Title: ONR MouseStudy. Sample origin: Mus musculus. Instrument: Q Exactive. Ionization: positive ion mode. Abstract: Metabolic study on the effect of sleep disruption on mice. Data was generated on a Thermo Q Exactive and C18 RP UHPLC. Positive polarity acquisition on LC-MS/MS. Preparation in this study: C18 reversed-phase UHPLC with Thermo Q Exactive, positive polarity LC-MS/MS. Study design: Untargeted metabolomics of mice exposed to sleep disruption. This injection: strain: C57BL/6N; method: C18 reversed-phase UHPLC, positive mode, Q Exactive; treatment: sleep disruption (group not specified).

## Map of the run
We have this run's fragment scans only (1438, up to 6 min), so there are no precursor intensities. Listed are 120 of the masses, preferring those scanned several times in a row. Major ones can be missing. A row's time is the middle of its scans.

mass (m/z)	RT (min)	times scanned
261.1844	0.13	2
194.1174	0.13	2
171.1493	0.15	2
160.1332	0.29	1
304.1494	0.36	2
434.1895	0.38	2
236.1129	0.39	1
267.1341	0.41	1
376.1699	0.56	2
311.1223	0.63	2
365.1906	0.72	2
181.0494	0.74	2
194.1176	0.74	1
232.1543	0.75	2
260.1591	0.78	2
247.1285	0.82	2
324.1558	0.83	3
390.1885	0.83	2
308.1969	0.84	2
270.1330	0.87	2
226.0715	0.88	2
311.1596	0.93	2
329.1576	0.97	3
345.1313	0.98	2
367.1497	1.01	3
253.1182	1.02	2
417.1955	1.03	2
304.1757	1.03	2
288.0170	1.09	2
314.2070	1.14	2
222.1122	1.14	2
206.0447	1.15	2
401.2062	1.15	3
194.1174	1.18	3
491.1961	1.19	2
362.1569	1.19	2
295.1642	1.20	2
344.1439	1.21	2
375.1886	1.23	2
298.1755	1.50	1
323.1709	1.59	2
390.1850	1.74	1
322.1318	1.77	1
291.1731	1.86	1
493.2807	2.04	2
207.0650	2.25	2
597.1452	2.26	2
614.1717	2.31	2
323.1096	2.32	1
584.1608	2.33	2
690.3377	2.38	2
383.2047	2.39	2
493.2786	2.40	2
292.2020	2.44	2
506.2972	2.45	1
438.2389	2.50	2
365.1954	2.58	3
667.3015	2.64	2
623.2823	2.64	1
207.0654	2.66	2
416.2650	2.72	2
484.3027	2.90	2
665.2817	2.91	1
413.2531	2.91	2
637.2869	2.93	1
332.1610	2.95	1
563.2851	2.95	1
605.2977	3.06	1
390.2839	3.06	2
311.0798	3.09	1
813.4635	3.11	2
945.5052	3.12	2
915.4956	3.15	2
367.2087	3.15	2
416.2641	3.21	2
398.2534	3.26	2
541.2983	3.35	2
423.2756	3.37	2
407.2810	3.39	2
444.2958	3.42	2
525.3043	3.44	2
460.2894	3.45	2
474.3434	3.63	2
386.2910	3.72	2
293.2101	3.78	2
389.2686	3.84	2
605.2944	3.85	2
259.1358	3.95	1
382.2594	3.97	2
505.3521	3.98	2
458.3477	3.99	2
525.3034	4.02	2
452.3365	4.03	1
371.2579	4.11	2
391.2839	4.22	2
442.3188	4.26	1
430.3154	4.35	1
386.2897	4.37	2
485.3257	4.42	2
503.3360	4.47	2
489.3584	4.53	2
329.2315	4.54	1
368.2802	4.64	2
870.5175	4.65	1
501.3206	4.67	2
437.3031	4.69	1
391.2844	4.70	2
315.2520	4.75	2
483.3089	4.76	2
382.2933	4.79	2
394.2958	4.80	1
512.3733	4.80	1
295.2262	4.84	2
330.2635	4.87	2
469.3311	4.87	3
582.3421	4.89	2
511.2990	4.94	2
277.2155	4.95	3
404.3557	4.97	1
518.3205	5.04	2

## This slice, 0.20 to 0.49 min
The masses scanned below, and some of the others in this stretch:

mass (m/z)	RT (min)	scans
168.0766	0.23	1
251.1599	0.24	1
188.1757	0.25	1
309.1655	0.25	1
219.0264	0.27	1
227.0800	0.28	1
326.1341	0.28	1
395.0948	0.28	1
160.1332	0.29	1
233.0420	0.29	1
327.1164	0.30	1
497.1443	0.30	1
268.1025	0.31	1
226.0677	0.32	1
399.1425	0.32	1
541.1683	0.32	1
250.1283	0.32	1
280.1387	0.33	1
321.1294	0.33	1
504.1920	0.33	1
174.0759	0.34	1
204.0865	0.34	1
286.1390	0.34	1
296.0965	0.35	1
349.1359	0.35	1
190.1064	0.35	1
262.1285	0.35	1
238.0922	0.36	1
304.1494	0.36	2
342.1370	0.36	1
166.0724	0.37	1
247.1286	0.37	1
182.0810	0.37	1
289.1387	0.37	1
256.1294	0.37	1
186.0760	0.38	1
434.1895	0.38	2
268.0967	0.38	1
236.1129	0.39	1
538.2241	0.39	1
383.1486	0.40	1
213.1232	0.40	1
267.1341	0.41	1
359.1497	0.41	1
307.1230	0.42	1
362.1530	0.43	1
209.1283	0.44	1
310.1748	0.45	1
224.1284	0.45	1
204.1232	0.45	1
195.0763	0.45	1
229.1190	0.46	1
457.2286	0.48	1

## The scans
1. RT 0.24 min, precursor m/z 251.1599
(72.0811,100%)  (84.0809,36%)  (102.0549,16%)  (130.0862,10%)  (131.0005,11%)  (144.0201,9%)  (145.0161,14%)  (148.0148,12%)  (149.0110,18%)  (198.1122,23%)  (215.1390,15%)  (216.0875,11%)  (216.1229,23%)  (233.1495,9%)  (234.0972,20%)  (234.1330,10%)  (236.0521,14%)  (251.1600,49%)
Likely formula C10H22N2O5 ([M+H]+, ion C10H23N2O5+).
Peak assignments:
  251.1600: C10H23N2O5+ precursor
  234.1330: C10H20NO5+
  233.1495: C10H21N2O4+
  216.1229: C10H18NO4+
  215.1390: C10H19N2O3+
  198.1122: C10H16NO3+
  130.0862: C6H12NO2+
  102.0549: C4H8NO2+
  84.0809: C5H10N+
  72.0811: C4H10N+

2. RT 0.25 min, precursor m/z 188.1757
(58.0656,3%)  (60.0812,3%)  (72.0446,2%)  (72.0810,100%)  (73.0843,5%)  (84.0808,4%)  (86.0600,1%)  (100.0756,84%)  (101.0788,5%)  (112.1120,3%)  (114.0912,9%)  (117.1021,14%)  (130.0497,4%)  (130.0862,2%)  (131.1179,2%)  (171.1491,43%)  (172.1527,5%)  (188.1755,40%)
Putatively N1-Acetylspermidine (C9H21N3O, [M+H]+): CC(=O)NCCCNCCCCN.
Peak assignments:
  188.1755: C9H22N3O+ precursor
  171.1491: C9H19N2O+
  131.1179: C6H15N2O+ (piece *CNCCCNC(C)=O)
  117.1021: C5H13N2O+ (piece *NCCCNC(C)=O)
  114.0912: C6H12NO+
  112.1120: C7H14N+
  100.0756: C5H10NO+ (piece *CCCNC(C)=O)
  84.0808: C5H10N+
  72.0810: C4H10N+ (piece *CCCCN)
  72.0446: C3H6NO+
  58.0656: C3H8N+

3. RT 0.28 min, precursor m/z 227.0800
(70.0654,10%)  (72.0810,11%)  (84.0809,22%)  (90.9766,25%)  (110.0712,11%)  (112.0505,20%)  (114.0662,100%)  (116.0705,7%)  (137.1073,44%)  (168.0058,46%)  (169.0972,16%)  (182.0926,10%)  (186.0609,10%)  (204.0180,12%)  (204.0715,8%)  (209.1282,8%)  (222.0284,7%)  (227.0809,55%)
Precursor loses C3H9N to 168.0058. Low-mass fragments fit 116.0705 C5H10NO2+, 84.0809 C5H10N+, 72.0810 C4H10N+, 70.0654 C4H8N+.

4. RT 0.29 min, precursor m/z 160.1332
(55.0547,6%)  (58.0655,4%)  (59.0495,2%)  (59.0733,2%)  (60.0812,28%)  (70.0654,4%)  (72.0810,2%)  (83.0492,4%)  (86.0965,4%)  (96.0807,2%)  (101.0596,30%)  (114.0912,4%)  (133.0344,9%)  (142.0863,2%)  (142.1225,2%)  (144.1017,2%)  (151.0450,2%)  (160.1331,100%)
The ion is C8H18NO2+.
Peak assignments:
  160.1331: C8H18NO2+ precursor
  144.1017: C7H14NO2+
  142.1225: C8H16NO+
  114.0912: C6H12NO+
  101.0596: C5H9O2+
  96.0807: C6H10N+
  86.0965: C5H12N+
  83.0492: C5H7O+
  72.0810: C4H10N+
  70.0654: C4H8N+
  60.0812: C3H10N+
  59.0495: C3H7O+
  58.0655: C3H8N+
  55.0547: C4H7+

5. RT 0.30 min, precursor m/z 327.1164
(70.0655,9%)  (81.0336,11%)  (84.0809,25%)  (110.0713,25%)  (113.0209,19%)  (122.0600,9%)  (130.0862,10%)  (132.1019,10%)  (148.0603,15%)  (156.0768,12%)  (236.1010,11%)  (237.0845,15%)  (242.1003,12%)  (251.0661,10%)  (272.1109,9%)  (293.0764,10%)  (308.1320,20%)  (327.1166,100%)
Low-mass fragments fit 84.0809 C5H10N+, 70.0655 C4H8N+.

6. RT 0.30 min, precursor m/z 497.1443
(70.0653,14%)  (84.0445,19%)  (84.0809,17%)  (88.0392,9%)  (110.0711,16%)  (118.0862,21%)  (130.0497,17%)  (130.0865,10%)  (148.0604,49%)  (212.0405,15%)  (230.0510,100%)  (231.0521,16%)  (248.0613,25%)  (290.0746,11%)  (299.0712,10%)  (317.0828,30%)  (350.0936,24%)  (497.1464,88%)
Precursor loses C6H12O6 to 317.0828. Low-mass fragments fit 130.0497 C5H8NO3+, 118.0862 C5H12NO2+, 88.0392 C3H6NO2+, 84.0809 C5H10N+, 84.0445 C4H6NO+, 70.0653 C4H8N+.

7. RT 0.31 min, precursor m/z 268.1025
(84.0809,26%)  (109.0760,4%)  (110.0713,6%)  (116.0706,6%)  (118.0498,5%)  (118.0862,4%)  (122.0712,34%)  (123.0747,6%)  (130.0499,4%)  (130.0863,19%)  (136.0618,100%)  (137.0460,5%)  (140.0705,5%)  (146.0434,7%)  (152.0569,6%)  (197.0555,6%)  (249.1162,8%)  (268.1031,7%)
Likely formula C10H13N5O4 ([M+H]+, ion C10H14N5O4+). A better scan would help confirm this.
Peak assignments:
  268.1031: C10H14N5O4+ precursor
  197.0555: C8H9N2O4+
  152.0569: C5H6N5O+
  140.0705: C7H10NO2+
  137.0460: C5H5N4O+
  136.0618: C5H6N5+
  130.0863: C6H12NO2+
  122.0712: C6H8N3+
  118.0498: C4H8NO3+
  116.0706: C5H10NO2+
  110.0713: C5H8N3+
  84.0809: C5H10N+
Chance of each structure for C10H13N5O4 [M+H]+:
  2'-Deoxyguanosine, N=c1nc(O)c2ncn(C3CC(O)C(CO)O3)c2[nH]1 (14%)
  Nc1nc(=O)c2ncn(C3OC(CO)CC3O)c2[nH]1 (6%)
  O=c1[nH]c(NC2CC(O)C(CO)O2)nc2nc[nH]c12 (4%)
  Oxetanocin G, N=c1nc(O)c2ncn(C3OC(CO)C3CO)c2[nH]1 (3%)
  none of these (73%)

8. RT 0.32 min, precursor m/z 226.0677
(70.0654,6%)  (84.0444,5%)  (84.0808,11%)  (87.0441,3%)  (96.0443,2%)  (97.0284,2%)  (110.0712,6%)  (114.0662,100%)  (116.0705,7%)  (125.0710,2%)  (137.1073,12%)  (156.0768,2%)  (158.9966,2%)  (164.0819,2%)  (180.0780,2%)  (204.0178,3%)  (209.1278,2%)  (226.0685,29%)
The ion is C8H13NNaO5+. Another ion of the same compound would help confirm this.

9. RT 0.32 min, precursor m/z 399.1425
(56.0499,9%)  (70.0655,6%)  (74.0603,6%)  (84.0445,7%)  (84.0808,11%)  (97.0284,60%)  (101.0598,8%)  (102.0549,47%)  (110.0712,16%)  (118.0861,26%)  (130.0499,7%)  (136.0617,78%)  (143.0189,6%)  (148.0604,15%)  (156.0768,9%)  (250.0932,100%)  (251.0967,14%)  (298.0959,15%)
Formula C15H22N6O5S, ion [M+H]+. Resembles S-adenosyl-L-methionine (C[S+](CCC(N)C(=O)[O-])CC1OC(n2cnc3c(N)ncnc32)C(O)C1O) but not peak for peak; possibly an isomer.
Peak assignments:
  298.0959: C11H16N5O3S+
  250.0932: C10H12N5O3+
  136.0617: C5H6N5+
  102.0549: C4H8NO2+
  97.0284: C5H5O2+
  84.0445: C4H6NO+
  74.0603: C3H8NO+
  56.0499: C3H6N+

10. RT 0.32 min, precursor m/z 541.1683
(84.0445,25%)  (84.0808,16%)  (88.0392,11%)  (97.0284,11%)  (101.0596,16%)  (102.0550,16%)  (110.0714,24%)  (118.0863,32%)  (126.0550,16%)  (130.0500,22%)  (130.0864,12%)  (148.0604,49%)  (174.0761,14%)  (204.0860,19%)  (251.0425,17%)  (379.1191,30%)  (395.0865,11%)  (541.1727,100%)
Low-mass fragments fit 130.0500 C5H8NO3+, 118.0863 C5H12NO2+, 102.0550 C4H8NO2+, 88.0392 C3H6NO2+, 84.0808 C5H10N+, 84.0445 C4H6NO+.

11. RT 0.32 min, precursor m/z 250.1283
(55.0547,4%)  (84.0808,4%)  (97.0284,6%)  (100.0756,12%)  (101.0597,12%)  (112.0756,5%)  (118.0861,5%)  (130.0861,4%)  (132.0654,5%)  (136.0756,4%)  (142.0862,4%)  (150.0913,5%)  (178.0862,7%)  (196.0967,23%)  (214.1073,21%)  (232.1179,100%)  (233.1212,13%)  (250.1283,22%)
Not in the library, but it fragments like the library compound (CC(CO)NC(C=O)C(O)C(O)C(O)CO) offset by +12.0000 = +C. Likely C10H19NO6, observed as [M+H]+. The link is tentative.
Peak assignments:
  250.1283: C10H20NO6+ precursor
  232.1179: C10H18NO5+
  214.1073: C10H16NO4+
  196.0967: C10H14NO3+
  178.0862: C10H12NO2+
  150.0913: C9H12NO+
  142.0862: C7H12NO2+
  136.0756: C8H10NO+
  130.0861: C6H12NO2+
  118.0861: C5H12NO2+
  112.0756: C6H10NO+
  100.0756: C5H10NO+
  97.0284: C5H5O2+
  84.0808: C5H10N+

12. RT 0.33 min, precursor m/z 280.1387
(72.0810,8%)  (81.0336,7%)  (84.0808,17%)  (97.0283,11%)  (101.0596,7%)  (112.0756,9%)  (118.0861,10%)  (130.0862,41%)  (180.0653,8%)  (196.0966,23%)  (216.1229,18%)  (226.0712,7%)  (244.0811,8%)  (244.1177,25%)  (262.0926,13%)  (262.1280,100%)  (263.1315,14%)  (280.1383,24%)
Likely formula C11H21NO7 ([M+H]+, ion C11H22NO7+).
Peak assignments:
  280.1383: C11H22NO7+ precursor
  262.1280: C11H20NO6+
  244.1177: C11H18NO5+
  216.1229: C10H18NO4+
  196.0966: C10H14NO3+
  180.0653: C9H10NO3+
  130.0862: C6H12NO2+
  118.0861: C5H12NO2+
  112.0756: C6H10NO+
  101.0596: C5H9O2+
  97.0283: C5H5O2+
  84.0808: C5H10N+
  81.0336: C5H5O+
  72.0810: C4H10N+
Chance of each structure for C11H21NO7 [M+H]+:
  N-(1-Deoxy-1-fructosyl)valine, CC(C)C(NCC1(O)OC(CO)C(O)C1O)C(=O)O (5%)
  CC(C)C(NCC(=O)C(O)C(O)C(O)CO)C(=O)O (4%)
  CC(C)C(NC(C=O)C(O)C(O)C(O)CO)C(=O)O (3%)
  N-(1-deoxy-fructopyranos-1-yl)-valine betaine, CC(C)C(NCC1(O)OCC(O)C(O)C1O)C(=O)O (3%)
  none of these (85%)

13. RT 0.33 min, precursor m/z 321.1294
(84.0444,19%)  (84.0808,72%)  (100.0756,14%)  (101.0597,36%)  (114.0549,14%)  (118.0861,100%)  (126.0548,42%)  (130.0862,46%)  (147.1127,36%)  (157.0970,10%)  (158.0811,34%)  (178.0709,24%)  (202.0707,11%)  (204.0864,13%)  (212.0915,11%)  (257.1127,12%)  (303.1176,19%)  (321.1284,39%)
Likely formula C12H20N2O8 ([M+H]+, ion C12H21N2O8+).
Peak assignments:
  321.1284: C12H21N2O8+ precursor
  303.1176: C12H19N2O7+
  257.1127: C11H17N2O5+
  212.0915: C10H14NO4+
  204.0864: C8H14NO5+
  202.0707: C8H12NO5+
  178.0709: C6H12NO5+
  158.0811: C7H12NO3+
  157.0970: C7H13N2O2+
  147.1127: C6H15N2O2+
  130.0862: C6H12NO2+
  126.0548: C6H8NO2+
  118.0861: C5H12NO2+
  114.0549: C5H8NO2+
  101.0597: C5H9O2+
  100.0756: C5H10NO+
  84.0808: C5H10N+
  84.0444: C4H6NO+

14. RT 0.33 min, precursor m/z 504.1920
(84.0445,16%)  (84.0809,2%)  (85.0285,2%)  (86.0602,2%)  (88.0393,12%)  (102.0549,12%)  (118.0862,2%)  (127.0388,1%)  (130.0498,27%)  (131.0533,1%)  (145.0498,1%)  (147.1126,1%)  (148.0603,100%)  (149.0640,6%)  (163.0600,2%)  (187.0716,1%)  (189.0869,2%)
The ion is C18H34NO15+. A better scan would help confirm this.

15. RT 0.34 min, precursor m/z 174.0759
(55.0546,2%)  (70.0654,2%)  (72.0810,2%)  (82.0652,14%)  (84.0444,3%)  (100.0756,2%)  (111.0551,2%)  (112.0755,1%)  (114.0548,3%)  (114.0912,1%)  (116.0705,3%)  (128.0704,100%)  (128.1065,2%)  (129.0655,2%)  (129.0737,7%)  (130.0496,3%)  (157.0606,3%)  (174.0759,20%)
The ion is C7H12NO4+. Class: Carboxylic acids and derivatives.
Peak assignments:
  174.0759: C7H12NO4+ precursor
  128.0704: C6H10NO2+
  82.0652: C5H8N+

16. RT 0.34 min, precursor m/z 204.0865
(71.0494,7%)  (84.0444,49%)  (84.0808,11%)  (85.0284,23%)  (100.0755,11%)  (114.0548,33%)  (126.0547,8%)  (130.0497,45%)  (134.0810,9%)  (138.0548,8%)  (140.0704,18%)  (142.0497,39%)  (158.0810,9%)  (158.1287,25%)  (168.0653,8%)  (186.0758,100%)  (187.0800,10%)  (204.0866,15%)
Likely formula C8H13NO5 ([M+H]+, ion C8H14NO5+). Class: Carboxylic acids and derivatives.
Peak assignments:
  204.0866: C8H14NO5+ precursor
  186.0758: C8H12NO4+
  168.0653: C8H10NO3+
  158.0810: C7H12NO3+
  142.0497: C6H8NO3+
  140.0704: C7H10NO2+
  138.0548: C7H8NO2+
  134.0810: C5H12NO3+
  130.0497: C5H8NO3+
  126.0547: C6H8NO2+
  114.0548: C5H8NO2+
  100.0755: C5H10NO+
  85.0284: C4H5O2+
  84.0808: C5H10N+
  84.0444: C4H6NO+
  71.0494: C4H7O+

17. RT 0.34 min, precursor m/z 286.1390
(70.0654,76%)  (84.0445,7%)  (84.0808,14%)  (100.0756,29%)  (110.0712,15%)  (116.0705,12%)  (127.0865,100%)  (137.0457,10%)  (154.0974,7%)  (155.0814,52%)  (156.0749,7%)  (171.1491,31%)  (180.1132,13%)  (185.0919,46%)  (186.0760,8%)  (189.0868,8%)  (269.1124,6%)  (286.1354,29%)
[M+H]+ of C12H19N3O5; a weak lead is Glycyl-prolyl-hydroxyproline, NCC(=O)N1CCCC1C(=O)N1CC(O)CC1C(=O)O or something close to it.
Peak assignments:
  269.1124: C12H17N2O5+
  189.0868: C7H13N2O4+
  186.0760: C8H12NO4+
  185.0919: C8H13N2O3+
  180.1132: C9H14N3O+
  171.1491: C9H19N2O+
  155.0814: C7H11N2O2+
  154.0974: C7H12N3O+
  127.0865: C6H11N2O+
  116.0705: C5H10NO2+
  110.0712: C5H8N3+
  100.0756: C5H10NO+
  84.0808: C5H10N+
  84.0445: C4H6NO+
  70.0654: C4H8N+
Chance of each structure for C12H19N3O5 [M+H]+:
  Glycyl-prolyl-hydroxyproline, NCC(=O)N1CCCC1C(=O)N1CC(O)CC1C(=O)O (39%)
  Gly-Pro-Hyp, NCC(=O)N1CCCC1C(=O)N1CCC(O)C1C(=O)O (7%)
  O=C(NCC(=O)N1CC(O)CC1C(=O)O)C1CCCN1 (in silico) (3%)
  none of these (51%)

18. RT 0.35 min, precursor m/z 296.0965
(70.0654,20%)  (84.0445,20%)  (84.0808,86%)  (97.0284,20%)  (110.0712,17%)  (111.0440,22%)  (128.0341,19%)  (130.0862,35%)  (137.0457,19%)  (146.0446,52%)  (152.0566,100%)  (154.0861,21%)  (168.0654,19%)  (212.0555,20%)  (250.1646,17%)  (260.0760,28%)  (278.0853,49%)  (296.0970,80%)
Likely formula C10H17NO9 ([M+H]+, ion C10H18NO9+). A better scan would help confirm this.
Peak assignments:
  296.0970: C10H18NO9+ precursor
  278.0853: C10H16NO8+
  260.0760: C10H14NO7+
  212.0555: C9H10NO5+
  168.0654: C8H10NO3+
  154.0861: C8H12NO2+
  146.0446: C5H8NO4+
  130.0862: C6H12NO2+
  128.0341: C5H6NO3+
  111.0440: C6H7O2+
  97.0284: C5H5O2+
  84.0808: C5H10N+
  84.0445: C4H6NO+
  70.0654: C4H8N+
Chance of each structure for C10H17NO9 [M+H]+:
  O=C(O)CC(NCC1(O)OC(CO)C(O)C1O)C(=O)O (9%)
  O=C(O)CC(NCC(=O)C(O)C(O)C(O)CO)C(=O)O (4%)
  none of these (87%)

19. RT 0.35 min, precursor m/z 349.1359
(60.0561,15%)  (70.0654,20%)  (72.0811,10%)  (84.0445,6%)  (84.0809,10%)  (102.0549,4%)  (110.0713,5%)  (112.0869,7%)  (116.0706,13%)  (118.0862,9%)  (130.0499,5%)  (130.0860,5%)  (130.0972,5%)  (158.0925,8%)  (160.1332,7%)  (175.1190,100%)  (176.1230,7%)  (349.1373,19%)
Likely formula C12H20N4O8 ([M+H]+, ion C12H21N4O8+). Class: Carboxylic acids and derivatives.
Peak assignments:
  349.1373: C12H21N4O8+ precursor
  175.1190: C6H15N4O2+
  160.1332: C8H18NO2+
  158.0925: C6H12N3O2+
  130.0972: C5H12N3O+
  130.0860: C6H12NO2+
  130.0499: C5H8NO3+
  118.0862: C5H12NO2+
  116.0706: C5H10NO2+
  112.0869: C5H10N3+
  110.0713: C5H8N3+
  102.0549: C4H8NO2+
  84.0809: C5H10N+
  84.0445: C4H6NO+
  72.0811: C4H10N+
  70.0654: C4H8N+
Chance of each structure for C12H20N4O8 [M+H]+:
  N=C(N)NCCCC(NC(=O)C(O)(CC(=O)O)CC(=O)O)C(=O)O (17%)
  NC(N)=NCCCC(N)C(=O)OC(=O)CC(O)(CC(=O)O)C(=O)O (4%)
  N2-(2-Carboxymethyl-2-hydroxysuccinoyl)arginine, COC(=O)C(O)(CC(=O)O)C(=O)NC(CCCNC(=N)N)C(=O)O (3%)
  none of these (76%)

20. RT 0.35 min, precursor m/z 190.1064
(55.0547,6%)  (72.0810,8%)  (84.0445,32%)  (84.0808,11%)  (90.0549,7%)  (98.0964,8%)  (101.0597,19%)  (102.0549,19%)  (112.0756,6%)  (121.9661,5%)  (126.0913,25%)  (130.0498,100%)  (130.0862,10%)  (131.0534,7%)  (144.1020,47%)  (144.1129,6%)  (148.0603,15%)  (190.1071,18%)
The ion is C8H16NO4+.
Peak assignments:
  190.1071: C8H16NO4+ precursor
  148.0603: C5H10NO4+
  144.1020: C7H14NO2+
  130.0862: C6H12NO2+
  130.0498: C5H8NO3+
  126.0913: C7H12NO+
  112.0756: C6H10NO+
  102.0549: C4H8NO2+
  101.0597: C5H9O2+
  98.0964: C6H12N+
  90.0549: C3H8NO2+
  84.0808: C5H10N+
  84.0445: C4H6NO+
  72.0810: C4H10N+
  55.0547: C4H7+

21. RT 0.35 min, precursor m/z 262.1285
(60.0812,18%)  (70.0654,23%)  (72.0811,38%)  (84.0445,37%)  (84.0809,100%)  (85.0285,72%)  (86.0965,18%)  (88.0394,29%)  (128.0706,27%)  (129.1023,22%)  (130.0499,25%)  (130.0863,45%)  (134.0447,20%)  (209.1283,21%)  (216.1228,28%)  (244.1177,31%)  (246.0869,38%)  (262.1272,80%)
Comes out with scan 12, and the two masses fit one molecule, C11H21NO7, as [M+H]+ there and [M+H-H2O]+ here. Without that clue: acylcarnitine; CAR 4:1;O2; C11H19NO6; [M+H]+.
Peak assignments:
  262.1272: C11H20NO6+ precursor
  244.1177: C11H18NO5+
  216.1228: C10H18NO4+
  134.0447: C4H8NO4+
  130.0863: C6H12NO2+
  130.0499: C5H8NO3+
  128.0706: C6H10NO2+
  88.0394: C3H6NO2+
  86.0965: C5H12N+
  85.0285: C4H5O2+
  84.0809: C5H10N+
  84.0445: C4H6NO+
  72.0811: C4H10N+
  70.0654: C4H8N+
  60.0812: C3H10N+

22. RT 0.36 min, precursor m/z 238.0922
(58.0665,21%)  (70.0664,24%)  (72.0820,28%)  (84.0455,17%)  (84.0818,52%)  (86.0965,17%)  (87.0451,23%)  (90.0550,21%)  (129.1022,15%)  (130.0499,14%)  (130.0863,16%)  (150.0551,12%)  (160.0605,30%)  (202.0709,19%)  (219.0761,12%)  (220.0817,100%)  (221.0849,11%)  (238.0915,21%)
Likely formula C8H15NO7 ([M+H]+, ion C8H16NO7+).
Peak assignments:
  238.0915: C8H16NO7+ precursor
  220.0817: C8H14NO6+
  202.0709: C8H12NO5+
  160.0605: C6H10NO4+
  130.0863: C6H12NO2+
  130.0499: C5H8NO3+
  90.0550: C3H8NO2+
  87.0451: C4H7O2+
  86.0965: C5H12N+
  84.0818: C5H10N+
  84.0455: C4H6NO+
Chance of each structure for C8H15NO7 [M+H]+:
  N-acetyl-glucosaminic acid, CC(=O)NC(C(=O)O)C(O)C(O)C(O)CO (11%)
  O=CC(NCC(=O)O)C(O)C(O)C(O)CO (5%)
  none of these (84%)

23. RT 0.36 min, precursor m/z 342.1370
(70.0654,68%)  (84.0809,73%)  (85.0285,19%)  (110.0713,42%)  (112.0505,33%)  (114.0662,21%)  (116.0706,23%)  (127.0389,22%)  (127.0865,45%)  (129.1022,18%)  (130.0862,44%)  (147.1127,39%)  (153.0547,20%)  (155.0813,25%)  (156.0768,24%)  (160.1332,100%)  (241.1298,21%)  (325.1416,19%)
Ion formula probably C12H24NO10+. A better scan would help confirm this.
Peak assignments:
  241.1298: C9H21O7+
  160.1332: C8H18NO2+
  153.0547: C8H9O3+
  130.0862: C6H12NO2+
  127.0389: C6H7O3+
  116.0706: C5H10NO2+
  85.0285: C4H5O2+
  84.0809: C5H10N+
  70.0654: C4H8N+

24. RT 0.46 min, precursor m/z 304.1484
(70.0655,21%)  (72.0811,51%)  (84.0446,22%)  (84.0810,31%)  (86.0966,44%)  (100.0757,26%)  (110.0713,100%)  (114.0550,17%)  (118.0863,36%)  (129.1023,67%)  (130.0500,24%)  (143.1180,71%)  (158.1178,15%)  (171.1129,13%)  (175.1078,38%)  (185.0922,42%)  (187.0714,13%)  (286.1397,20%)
Likely formula C12H21N3O6 ([M+H]+, ion C12H22N3O6+).
Peak assignments:
  286.1397: C12H20N3O5+
  187.0714: C7H11N2O4+
  185.0922: C8H13N2O3+
  175.1078: C7H15N2O3+
  171.1129: C8H15N2O2+
  158.1178: C8H16NO2+
  143.1180: C7H15N2O+
  130.0500: C5H8NO3+
  129.1023: C6H13N2O+
  118.0863: C5H12NO2+
  114.0550: C5H8NO2+
  110.0713: C5H8N3+
  100.0757: C5H10NO+
  86.0966: C5H12N+
  84.0810: C5H10N+
  84.0446: C4H6NO+
  72.0811: C4H10N+
  70.0655: C4H8N+

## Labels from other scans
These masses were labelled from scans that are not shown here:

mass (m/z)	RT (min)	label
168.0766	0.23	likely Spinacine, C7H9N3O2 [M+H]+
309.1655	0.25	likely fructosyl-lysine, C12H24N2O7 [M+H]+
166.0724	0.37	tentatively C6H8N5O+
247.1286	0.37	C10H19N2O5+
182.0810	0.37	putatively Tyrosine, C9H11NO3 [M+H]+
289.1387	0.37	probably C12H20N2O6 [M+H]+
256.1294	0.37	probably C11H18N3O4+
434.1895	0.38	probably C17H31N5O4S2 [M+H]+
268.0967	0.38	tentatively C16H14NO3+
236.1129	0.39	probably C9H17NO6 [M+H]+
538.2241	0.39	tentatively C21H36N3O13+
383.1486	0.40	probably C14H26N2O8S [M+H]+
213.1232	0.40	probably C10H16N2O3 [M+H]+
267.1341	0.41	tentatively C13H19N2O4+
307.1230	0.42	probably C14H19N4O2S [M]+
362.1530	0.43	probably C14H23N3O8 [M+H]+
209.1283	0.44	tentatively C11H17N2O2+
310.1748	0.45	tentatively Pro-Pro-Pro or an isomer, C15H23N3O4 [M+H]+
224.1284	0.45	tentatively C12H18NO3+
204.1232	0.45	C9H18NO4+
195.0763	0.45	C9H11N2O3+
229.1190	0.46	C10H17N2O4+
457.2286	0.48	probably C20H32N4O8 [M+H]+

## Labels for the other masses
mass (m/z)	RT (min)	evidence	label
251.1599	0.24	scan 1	probably C10H22N2O5 [M+H]+
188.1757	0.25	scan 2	putatively N1-Acetylspermidine, C9H21N3O [M+H]+
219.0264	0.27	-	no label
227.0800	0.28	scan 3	no label
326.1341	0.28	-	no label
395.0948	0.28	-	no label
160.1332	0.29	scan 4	C8H18NO2+
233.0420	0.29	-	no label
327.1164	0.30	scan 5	no label
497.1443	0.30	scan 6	no label
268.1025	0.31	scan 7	probably C10H13N5O4 [M+H]+
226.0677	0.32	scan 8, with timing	probably [M+Na]+ of the molecule that gives 204.0865 (C8H13NO5)
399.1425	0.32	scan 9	tentatively S-adenosyl-L-methionine or an isomer, C15H22N6O5S [M+H]+
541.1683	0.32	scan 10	no label
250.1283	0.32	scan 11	probably C10H19NO6 [M+H]+
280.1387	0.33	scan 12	probably C11H21NO7 [M+H]+
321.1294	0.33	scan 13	probably C12H20N2O8 [M+H]+
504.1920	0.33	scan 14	probably C18H34NO15+
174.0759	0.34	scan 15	C7H12NO4+
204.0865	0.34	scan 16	probably C8H13NO5 [M+H]+
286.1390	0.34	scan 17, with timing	tentatively Glycyl-prolyl-hydroxyproline or an isomer, C12H19N3O5 [M+H]+, though it may just be [M+H-H2O]+ of the molecule that gives 304.1494 (C12H21N3O6)
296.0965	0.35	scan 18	probably C10H17NO9 [M+H]+
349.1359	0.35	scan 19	probably C12H20N4O8 [M+H]+
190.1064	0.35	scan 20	C8H16NO4+
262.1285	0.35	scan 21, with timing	CAR 4:1;O2, C11H19NO6 [M+H]+, though it may just be [M+H-H2O]+ of the molecule that gives 280.1387 (C11H21NO7)
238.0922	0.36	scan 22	probably C8H15NO7 [M+H]+
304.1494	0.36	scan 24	probably C12H21N3O6 [M+H]+
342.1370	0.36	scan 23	tentatively C12H24NO10+
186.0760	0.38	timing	probably [M+H-H2O]+ of the molecule that gives 204.0865 (C8H13NO5)
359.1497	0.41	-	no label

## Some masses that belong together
- At 0.34 min, 3 masses probably come from one molecule, C8H13NO5: 204.0865 [M+H]+, 226.0677 [M+Na]+ and 186.0760 [M+H-H2O]+.